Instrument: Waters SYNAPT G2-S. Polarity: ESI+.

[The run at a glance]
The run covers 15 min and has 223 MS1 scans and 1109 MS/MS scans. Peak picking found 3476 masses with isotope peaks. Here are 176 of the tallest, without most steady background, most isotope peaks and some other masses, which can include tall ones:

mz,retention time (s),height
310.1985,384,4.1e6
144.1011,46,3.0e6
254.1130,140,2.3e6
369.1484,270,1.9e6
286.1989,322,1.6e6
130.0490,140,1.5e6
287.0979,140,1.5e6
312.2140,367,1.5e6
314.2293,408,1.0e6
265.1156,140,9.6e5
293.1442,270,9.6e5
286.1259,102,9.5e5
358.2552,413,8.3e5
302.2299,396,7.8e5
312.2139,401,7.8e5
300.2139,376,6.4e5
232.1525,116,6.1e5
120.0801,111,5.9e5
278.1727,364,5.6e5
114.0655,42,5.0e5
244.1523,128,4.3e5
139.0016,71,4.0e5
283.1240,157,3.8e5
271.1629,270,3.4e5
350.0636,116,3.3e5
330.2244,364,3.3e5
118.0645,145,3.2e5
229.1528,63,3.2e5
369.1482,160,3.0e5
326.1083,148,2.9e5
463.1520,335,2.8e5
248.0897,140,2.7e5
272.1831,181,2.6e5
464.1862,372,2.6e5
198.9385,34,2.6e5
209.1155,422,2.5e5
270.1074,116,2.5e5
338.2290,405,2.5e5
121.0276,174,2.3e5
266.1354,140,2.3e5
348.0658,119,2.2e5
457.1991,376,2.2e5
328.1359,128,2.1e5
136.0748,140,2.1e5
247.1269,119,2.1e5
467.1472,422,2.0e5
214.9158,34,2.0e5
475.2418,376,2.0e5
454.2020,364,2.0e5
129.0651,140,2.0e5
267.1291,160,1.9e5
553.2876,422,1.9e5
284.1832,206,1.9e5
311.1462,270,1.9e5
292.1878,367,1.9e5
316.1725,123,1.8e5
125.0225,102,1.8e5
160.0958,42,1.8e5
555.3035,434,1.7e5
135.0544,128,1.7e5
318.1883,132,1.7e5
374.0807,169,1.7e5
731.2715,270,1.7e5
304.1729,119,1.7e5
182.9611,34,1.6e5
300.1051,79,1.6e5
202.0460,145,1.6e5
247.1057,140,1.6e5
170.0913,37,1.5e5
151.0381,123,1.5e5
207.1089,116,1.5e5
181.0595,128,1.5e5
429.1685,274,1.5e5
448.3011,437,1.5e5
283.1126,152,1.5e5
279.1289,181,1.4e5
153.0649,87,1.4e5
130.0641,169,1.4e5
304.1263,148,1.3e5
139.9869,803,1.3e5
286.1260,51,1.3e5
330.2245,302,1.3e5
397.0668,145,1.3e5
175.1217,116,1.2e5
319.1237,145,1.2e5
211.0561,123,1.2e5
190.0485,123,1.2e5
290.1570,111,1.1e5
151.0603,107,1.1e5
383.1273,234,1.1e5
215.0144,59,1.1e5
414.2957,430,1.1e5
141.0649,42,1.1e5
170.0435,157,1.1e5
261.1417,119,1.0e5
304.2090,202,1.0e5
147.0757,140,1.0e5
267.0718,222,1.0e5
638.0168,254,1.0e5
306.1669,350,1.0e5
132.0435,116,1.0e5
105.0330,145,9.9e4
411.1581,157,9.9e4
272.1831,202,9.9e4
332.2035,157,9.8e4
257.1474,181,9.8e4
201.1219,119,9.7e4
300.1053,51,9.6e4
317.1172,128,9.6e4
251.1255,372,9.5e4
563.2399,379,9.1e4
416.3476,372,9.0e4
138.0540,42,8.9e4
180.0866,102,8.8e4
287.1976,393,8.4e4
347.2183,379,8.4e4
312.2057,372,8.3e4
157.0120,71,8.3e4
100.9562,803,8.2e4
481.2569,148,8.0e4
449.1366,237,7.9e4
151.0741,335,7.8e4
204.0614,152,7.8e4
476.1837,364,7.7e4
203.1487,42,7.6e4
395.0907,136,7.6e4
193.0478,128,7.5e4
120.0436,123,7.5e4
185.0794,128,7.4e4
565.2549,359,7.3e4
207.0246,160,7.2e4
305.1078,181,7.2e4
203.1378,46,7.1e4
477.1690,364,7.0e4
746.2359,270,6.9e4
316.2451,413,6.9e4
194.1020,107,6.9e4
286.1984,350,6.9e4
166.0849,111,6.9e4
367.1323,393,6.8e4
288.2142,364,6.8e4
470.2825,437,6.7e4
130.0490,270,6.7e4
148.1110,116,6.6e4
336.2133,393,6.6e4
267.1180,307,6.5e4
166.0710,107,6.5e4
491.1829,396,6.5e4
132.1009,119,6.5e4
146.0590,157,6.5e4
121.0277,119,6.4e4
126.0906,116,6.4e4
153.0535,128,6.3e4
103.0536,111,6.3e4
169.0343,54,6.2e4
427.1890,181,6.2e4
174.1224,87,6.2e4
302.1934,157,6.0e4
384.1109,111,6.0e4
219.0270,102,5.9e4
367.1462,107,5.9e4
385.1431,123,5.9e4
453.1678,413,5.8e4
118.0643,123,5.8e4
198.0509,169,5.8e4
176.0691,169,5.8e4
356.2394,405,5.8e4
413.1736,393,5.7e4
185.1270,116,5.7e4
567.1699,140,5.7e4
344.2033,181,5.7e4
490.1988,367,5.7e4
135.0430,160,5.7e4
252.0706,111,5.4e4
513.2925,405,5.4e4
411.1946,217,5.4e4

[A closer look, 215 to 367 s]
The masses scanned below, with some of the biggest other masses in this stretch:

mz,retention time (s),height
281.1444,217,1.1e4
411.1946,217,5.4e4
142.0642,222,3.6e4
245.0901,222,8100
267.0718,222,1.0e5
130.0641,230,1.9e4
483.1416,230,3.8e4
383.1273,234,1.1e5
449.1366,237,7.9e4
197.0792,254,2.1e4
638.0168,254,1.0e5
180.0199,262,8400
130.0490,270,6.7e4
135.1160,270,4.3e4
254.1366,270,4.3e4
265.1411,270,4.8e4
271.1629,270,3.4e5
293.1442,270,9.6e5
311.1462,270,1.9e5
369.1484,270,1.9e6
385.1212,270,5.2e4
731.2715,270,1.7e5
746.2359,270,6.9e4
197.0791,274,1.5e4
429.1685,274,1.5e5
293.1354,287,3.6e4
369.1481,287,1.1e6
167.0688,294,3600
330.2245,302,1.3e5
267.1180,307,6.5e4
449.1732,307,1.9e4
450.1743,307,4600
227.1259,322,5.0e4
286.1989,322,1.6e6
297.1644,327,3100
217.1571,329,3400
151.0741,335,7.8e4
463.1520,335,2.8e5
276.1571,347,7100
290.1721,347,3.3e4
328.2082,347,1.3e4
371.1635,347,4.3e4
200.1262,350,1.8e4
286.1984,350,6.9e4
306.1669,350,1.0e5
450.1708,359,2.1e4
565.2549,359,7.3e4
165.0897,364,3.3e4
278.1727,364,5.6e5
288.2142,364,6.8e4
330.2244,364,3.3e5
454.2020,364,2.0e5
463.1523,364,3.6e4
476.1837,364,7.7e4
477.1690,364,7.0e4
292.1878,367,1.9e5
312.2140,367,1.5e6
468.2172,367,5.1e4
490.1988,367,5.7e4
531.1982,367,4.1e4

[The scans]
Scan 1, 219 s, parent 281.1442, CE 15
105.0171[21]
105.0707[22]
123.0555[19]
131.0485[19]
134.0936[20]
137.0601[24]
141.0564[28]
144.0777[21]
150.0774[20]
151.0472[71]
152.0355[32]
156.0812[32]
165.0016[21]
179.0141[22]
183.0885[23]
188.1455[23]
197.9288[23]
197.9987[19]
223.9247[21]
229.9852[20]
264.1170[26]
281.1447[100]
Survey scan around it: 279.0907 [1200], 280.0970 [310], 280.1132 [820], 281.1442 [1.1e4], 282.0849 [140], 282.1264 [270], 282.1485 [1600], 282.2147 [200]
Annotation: Mass differences fit NH3 to 264.1170. Low-mass fragments fit 105.0707 C8H9+, 105.0171 C3H5O4+. No formula scored well. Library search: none.

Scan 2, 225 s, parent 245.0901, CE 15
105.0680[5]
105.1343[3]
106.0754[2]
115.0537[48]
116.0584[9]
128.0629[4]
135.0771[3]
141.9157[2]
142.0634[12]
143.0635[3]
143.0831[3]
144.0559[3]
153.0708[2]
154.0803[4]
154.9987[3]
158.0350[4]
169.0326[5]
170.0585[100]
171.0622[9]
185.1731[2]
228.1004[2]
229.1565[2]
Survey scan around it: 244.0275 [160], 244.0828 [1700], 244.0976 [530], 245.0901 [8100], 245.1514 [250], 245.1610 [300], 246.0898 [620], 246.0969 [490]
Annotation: Ion formula probably C13H13N2O3+. Another ion of the same compound would help confirm this.

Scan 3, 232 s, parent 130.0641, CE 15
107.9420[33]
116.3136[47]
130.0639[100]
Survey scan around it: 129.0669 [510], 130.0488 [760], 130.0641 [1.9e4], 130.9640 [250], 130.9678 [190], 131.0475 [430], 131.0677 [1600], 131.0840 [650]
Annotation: The ion is C9H8N+. This scan alone may not settle the call.

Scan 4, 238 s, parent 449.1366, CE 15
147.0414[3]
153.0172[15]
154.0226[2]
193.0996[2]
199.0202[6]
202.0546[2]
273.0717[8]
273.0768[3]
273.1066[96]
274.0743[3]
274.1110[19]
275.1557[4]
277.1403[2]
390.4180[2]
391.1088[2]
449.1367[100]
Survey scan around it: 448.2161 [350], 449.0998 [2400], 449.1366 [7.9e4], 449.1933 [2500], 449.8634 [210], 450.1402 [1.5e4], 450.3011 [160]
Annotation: Mass differences fit C6H8O6 to 273.1066. Tentative formulas, best first: C21H25N2O7S+, score 0.10. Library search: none.

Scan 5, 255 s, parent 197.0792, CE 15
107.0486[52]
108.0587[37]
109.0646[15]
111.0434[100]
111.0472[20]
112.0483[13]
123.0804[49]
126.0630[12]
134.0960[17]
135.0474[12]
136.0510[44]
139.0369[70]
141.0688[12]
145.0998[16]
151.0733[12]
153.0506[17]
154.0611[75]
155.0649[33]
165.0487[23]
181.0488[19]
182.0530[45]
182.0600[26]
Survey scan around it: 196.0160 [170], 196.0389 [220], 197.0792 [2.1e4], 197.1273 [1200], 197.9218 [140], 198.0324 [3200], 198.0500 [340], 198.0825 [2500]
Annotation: Likely formula C10H12O4 ([M+H]+, ion C10H13O4+). Much of the strong signal is not assigned to this ion.

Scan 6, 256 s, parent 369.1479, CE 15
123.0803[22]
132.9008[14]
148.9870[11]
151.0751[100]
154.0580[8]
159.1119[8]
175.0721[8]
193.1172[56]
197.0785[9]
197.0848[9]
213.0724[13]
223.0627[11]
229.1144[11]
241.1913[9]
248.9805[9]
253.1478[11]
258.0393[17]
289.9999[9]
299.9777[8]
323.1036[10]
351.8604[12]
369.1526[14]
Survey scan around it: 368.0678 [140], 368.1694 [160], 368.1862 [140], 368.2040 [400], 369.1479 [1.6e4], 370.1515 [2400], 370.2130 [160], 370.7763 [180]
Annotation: Mass differences fit C6H8O6 to 193.1172. Tentative formulas, best first: C17H25N2O5S+, score 0.12. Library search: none.

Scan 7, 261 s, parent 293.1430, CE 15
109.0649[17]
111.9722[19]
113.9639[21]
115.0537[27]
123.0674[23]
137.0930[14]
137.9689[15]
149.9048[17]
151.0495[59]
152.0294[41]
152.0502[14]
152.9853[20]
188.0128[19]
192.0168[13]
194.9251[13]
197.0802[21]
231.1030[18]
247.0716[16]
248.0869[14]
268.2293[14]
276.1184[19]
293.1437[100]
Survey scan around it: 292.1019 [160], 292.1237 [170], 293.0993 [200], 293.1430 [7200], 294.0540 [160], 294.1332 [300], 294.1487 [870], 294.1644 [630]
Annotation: Mass differences fit NH3 to 276.1184, C2H7N to 248.0869. No formula scored well. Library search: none.

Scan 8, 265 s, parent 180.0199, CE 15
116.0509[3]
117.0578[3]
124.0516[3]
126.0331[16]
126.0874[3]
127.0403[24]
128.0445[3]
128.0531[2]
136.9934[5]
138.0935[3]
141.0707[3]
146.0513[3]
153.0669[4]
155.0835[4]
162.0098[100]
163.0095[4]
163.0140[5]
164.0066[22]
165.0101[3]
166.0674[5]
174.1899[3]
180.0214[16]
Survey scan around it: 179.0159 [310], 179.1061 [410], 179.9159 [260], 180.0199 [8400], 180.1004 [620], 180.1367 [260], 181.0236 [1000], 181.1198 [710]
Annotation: Likely formula C9H6ClNO ([M+H]+, ion C9H7ClNO+). This scan alone may not settle the call.
Peak assignments:
180.0214 C9H7ClNO+ precursor
162.0098 C9H5ClN+ (loss of H2O)
Ranked candidates for C9H6ClNO [M+H]+:
5-chloro-8-hydroxyquinoline, Oc1ccc(Cl)c2cccnc12: 0.36
3-chloro-3H-quinolin-4-one, O=C1c2ccccc2N=CC1Cl: 0.07
N-(5-chloroinden-1-ylidene)hydroxylamine, ON=C1C=Cc2cc(Cl)ccc21: 0.06
something else: 0.51

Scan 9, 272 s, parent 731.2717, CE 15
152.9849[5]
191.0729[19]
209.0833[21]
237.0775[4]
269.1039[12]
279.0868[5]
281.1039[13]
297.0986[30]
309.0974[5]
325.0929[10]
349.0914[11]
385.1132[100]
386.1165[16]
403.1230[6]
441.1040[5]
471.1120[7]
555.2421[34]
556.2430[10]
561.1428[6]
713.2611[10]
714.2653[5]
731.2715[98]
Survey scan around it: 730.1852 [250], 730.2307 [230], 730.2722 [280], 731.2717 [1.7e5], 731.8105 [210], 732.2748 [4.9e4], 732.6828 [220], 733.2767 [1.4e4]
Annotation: Mass differences fit H2O to 713.2611, C6H8O6 to 555.2421. Tentative formulas, best first: C28H47N2O20+, score 0.78. The first would be C28H46N2O20 as [M+H]+. Under C28H47N2O20+: assigned product ions: 713.2611 C28H45N2O19+, 561.1428 C18H29N2O18+, 471.1120 C15H23N2O15+, 385.1132 C17H21O10+, 349.0914 C17H17O8+, 325.0929 C15H17O8+, 309.0974 C15H17O7+, 297.0986 C14H17O7+, 281.1039 C14H17O6+, 279.0868 C14H15O6+, 269.1039 C13H17O6+. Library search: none.

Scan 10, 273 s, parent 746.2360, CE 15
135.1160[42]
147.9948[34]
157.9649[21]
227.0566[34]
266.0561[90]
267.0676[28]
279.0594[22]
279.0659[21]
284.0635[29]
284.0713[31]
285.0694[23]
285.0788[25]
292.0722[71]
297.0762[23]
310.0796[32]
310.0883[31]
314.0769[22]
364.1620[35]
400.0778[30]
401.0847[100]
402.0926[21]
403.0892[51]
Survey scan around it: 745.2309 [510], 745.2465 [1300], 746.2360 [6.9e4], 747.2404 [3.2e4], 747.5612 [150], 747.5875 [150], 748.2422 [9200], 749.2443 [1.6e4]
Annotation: Tentative formulas, best first: C39H41NO12P+, score 0.31. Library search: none.

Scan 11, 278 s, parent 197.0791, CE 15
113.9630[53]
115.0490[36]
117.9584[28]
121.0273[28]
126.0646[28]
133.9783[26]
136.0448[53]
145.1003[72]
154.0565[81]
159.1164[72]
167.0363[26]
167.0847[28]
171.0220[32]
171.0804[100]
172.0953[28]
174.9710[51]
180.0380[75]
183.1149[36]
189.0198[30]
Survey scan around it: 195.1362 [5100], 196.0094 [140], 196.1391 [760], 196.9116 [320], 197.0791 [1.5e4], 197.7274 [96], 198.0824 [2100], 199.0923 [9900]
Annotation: The ion is C10H13O4+. This scan alone may not settle the call. Much of the strong signal is not assigned to this ion.

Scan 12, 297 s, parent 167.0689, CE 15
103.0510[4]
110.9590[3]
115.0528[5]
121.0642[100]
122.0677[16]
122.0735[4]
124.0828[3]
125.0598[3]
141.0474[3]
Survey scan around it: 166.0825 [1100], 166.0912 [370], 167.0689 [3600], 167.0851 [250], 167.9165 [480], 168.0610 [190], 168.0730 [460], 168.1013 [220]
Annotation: Likely formula C9H10O3 ([M+H]+, ion C9H11O3+). This scan alone may not settle the call.
Peak assignments:
121.0642 C8H9O+ (loss of CH2O2)
Ranked candidates for C9H10O3 [M+H]+:
3-Methoxyphenylacetic acid, COc1cccc(CC(=O)O)c1: 0.06
2-(4-hydroxyphenyl)propionic acid, CC(C(=O)O)c1ccc(O)cc1: 0.05
something else: 0.89

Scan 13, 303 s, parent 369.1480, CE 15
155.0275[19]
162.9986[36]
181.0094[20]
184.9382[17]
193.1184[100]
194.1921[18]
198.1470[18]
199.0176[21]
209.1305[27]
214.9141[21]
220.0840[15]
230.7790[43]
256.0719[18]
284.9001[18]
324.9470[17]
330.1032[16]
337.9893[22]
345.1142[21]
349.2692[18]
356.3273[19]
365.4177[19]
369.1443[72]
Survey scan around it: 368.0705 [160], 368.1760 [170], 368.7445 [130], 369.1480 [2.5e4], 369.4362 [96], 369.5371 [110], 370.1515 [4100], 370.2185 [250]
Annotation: Mass differences fit C6H8O6 to 193.1184. No formula scored well. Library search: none.

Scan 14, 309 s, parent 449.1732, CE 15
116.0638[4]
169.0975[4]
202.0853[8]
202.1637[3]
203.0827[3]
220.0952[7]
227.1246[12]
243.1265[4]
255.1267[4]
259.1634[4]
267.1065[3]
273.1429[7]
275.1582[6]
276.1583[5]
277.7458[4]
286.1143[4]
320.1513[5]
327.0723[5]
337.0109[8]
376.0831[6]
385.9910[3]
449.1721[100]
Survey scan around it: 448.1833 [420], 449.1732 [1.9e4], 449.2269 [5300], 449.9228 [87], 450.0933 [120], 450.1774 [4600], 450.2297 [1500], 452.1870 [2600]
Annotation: Mass differences fit C6H8O6 to 273.1429. No formula scored well. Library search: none.

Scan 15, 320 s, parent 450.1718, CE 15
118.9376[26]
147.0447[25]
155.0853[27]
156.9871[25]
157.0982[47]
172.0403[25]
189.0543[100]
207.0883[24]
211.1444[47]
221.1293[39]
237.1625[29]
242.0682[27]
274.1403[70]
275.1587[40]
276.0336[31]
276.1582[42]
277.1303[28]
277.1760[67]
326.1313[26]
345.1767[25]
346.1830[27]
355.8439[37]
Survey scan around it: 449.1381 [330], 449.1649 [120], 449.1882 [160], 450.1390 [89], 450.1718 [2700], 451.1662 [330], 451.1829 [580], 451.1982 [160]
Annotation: Ion formula probably C22H28NO9+. This scan alone may not settle the call.

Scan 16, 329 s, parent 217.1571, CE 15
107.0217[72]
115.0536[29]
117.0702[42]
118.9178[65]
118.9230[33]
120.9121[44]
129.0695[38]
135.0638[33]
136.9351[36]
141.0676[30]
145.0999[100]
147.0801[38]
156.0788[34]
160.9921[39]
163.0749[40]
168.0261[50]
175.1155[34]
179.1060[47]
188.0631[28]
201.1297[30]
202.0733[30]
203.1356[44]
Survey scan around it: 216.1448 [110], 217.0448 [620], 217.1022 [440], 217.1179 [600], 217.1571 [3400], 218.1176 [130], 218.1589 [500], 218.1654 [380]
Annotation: Low-mass fragments fit 117.0702 C9H9+. No formula scored well. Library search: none.

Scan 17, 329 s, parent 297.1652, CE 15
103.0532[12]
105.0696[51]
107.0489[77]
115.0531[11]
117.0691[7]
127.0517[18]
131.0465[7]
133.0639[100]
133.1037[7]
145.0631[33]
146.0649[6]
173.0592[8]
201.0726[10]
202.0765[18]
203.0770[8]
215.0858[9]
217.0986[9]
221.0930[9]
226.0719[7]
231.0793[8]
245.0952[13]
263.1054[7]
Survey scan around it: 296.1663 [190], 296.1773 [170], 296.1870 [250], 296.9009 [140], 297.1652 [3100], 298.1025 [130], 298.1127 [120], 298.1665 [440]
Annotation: Tentative formulas, best first: C11H25N2O7+, score 0.08. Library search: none.

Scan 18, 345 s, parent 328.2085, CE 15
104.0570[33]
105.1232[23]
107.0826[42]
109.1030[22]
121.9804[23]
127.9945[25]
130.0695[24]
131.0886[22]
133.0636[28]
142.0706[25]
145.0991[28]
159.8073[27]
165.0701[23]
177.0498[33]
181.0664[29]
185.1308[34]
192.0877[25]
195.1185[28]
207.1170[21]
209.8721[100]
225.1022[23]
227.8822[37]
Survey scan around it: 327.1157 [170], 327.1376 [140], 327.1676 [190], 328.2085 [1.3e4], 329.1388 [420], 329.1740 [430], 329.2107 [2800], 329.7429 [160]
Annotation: No formula scored well. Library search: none.

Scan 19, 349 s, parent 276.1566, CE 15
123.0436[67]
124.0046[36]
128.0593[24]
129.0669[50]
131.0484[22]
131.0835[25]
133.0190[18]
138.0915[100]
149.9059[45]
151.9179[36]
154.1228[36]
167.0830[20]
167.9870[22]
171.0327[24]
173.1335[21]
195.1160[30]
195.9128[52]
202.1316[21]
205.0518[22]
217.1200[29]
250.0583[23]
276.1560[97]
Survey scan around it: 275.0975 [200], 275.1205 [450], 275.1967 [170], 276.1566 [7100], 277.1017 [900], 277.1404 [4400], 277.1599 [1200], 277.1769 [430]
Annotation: No formula scored well. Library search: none.

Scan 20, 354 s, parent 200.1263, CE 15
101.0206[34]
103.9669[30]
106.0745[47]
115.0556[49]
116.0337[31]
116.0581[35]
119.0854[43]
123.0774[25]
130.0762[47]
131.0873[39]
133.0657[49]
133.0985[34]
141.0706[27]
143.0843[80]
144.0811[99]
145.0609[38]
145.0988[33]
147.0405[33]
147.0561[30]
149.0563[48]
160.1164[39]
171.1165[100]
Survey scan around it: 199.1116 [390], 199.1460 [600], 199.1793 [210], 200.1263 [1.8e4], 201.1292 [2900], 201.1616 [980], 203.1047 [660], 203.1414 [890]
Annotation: Ion formula probably C10H18NO3+. This scan alone may not settle the call. Much of the strong signal is not assigned to this ion.

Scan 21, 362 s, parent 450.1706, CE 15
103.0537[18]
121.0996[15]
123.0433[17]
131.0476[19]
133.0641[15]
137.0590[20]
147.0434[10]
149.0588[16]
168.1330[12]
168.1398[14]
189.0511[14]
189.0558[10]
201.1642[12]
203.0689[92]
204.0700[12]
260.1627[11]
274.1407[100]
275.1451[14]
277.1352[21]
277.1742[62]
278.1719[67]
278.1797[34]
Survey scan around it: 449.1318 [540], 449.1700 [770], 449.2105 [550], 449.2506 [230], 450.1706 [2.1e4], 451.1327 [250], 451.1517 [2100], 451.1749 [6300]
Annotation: Mass differences fit C6H8O6 to 274.1407. Low-mass fragments fit 168.1398 C10H18NO+. No formula scored well. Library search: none.

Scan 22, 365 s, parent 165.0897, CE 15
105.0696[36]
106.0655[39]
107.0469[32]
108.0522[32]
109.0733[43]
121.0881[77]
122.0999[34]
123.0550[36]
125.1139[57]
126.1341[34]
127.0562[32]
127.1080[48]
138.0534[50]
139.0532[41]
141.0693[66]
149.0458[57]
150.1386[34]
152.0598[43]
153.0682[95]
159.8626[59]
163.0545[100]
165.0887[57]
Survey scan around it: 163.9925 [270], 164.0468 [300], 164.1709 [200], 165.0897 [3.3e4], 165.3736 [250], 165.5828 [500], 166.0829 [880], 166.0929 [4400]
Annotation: The ion is C10H13O2+. This scan alone may not settle the call. Much of the strong signal is not assigned to this ion.

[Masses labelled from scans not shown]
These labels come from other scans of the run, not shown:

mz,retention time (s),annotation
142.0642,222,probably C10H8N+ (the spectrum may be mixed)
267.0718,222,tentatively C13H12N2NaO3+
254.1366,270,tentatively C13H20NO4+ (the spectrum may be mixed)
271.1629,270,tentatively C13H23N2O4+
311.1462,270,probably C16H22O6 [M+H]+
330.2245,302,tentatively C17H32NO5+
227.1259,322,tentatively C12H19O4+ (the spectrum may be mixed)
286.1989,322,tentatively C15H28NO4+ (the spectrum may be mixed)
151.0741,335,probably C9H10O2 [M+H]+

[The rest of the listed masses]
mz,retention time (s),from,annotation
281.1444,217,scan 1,unknown
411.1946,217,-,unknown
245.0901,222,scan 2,tentatively C13H13N2O3+
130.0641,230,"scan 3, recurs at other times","probably C9H8N+ (perhaps background, or a peak's tail)"
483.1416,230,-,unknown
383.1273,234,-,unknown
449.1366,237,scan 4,unknown
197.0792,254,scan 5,probably C10H12O4 [M+H]+ (the spectrum may be mixed)
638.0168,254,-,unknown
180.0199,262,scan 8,probably C9H6ClNO [M+H]+
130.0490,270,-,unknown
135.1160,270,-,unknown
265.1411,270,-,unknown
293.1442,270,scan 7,unknown
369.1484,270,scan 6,unknown
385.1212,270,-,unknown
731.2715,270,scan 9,unknown
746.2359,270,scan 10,unknown
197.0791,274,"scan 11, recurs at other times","probably C10H13O4+ (the spectrum may be mixed) (perhaps background, or a peak's tail)"
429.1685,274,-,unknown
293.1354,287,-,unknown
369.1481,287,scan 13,unknown
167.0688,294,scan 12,probably C9H10O3 [M+H]+
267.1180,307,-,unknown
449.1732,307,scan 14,unknown
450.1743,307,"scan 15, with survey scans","probably an isotope peak of 449.1732, and not the ion that its scan alone suggests"
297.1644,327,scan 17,unknown
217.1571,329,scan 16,unknown
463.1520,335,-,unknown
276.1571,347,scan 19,unknown
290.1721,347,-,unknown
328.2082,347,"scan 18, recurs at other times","unknown (perhaps background, or a peak's tail)"
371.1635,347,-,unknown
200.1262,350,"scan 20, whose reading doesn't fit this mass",unknown
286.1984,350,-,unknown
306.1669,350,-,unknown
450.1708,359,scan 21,unknown
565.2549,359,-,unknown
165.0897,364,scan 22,probably C10H13O2+ (the spectrum may be mixed)
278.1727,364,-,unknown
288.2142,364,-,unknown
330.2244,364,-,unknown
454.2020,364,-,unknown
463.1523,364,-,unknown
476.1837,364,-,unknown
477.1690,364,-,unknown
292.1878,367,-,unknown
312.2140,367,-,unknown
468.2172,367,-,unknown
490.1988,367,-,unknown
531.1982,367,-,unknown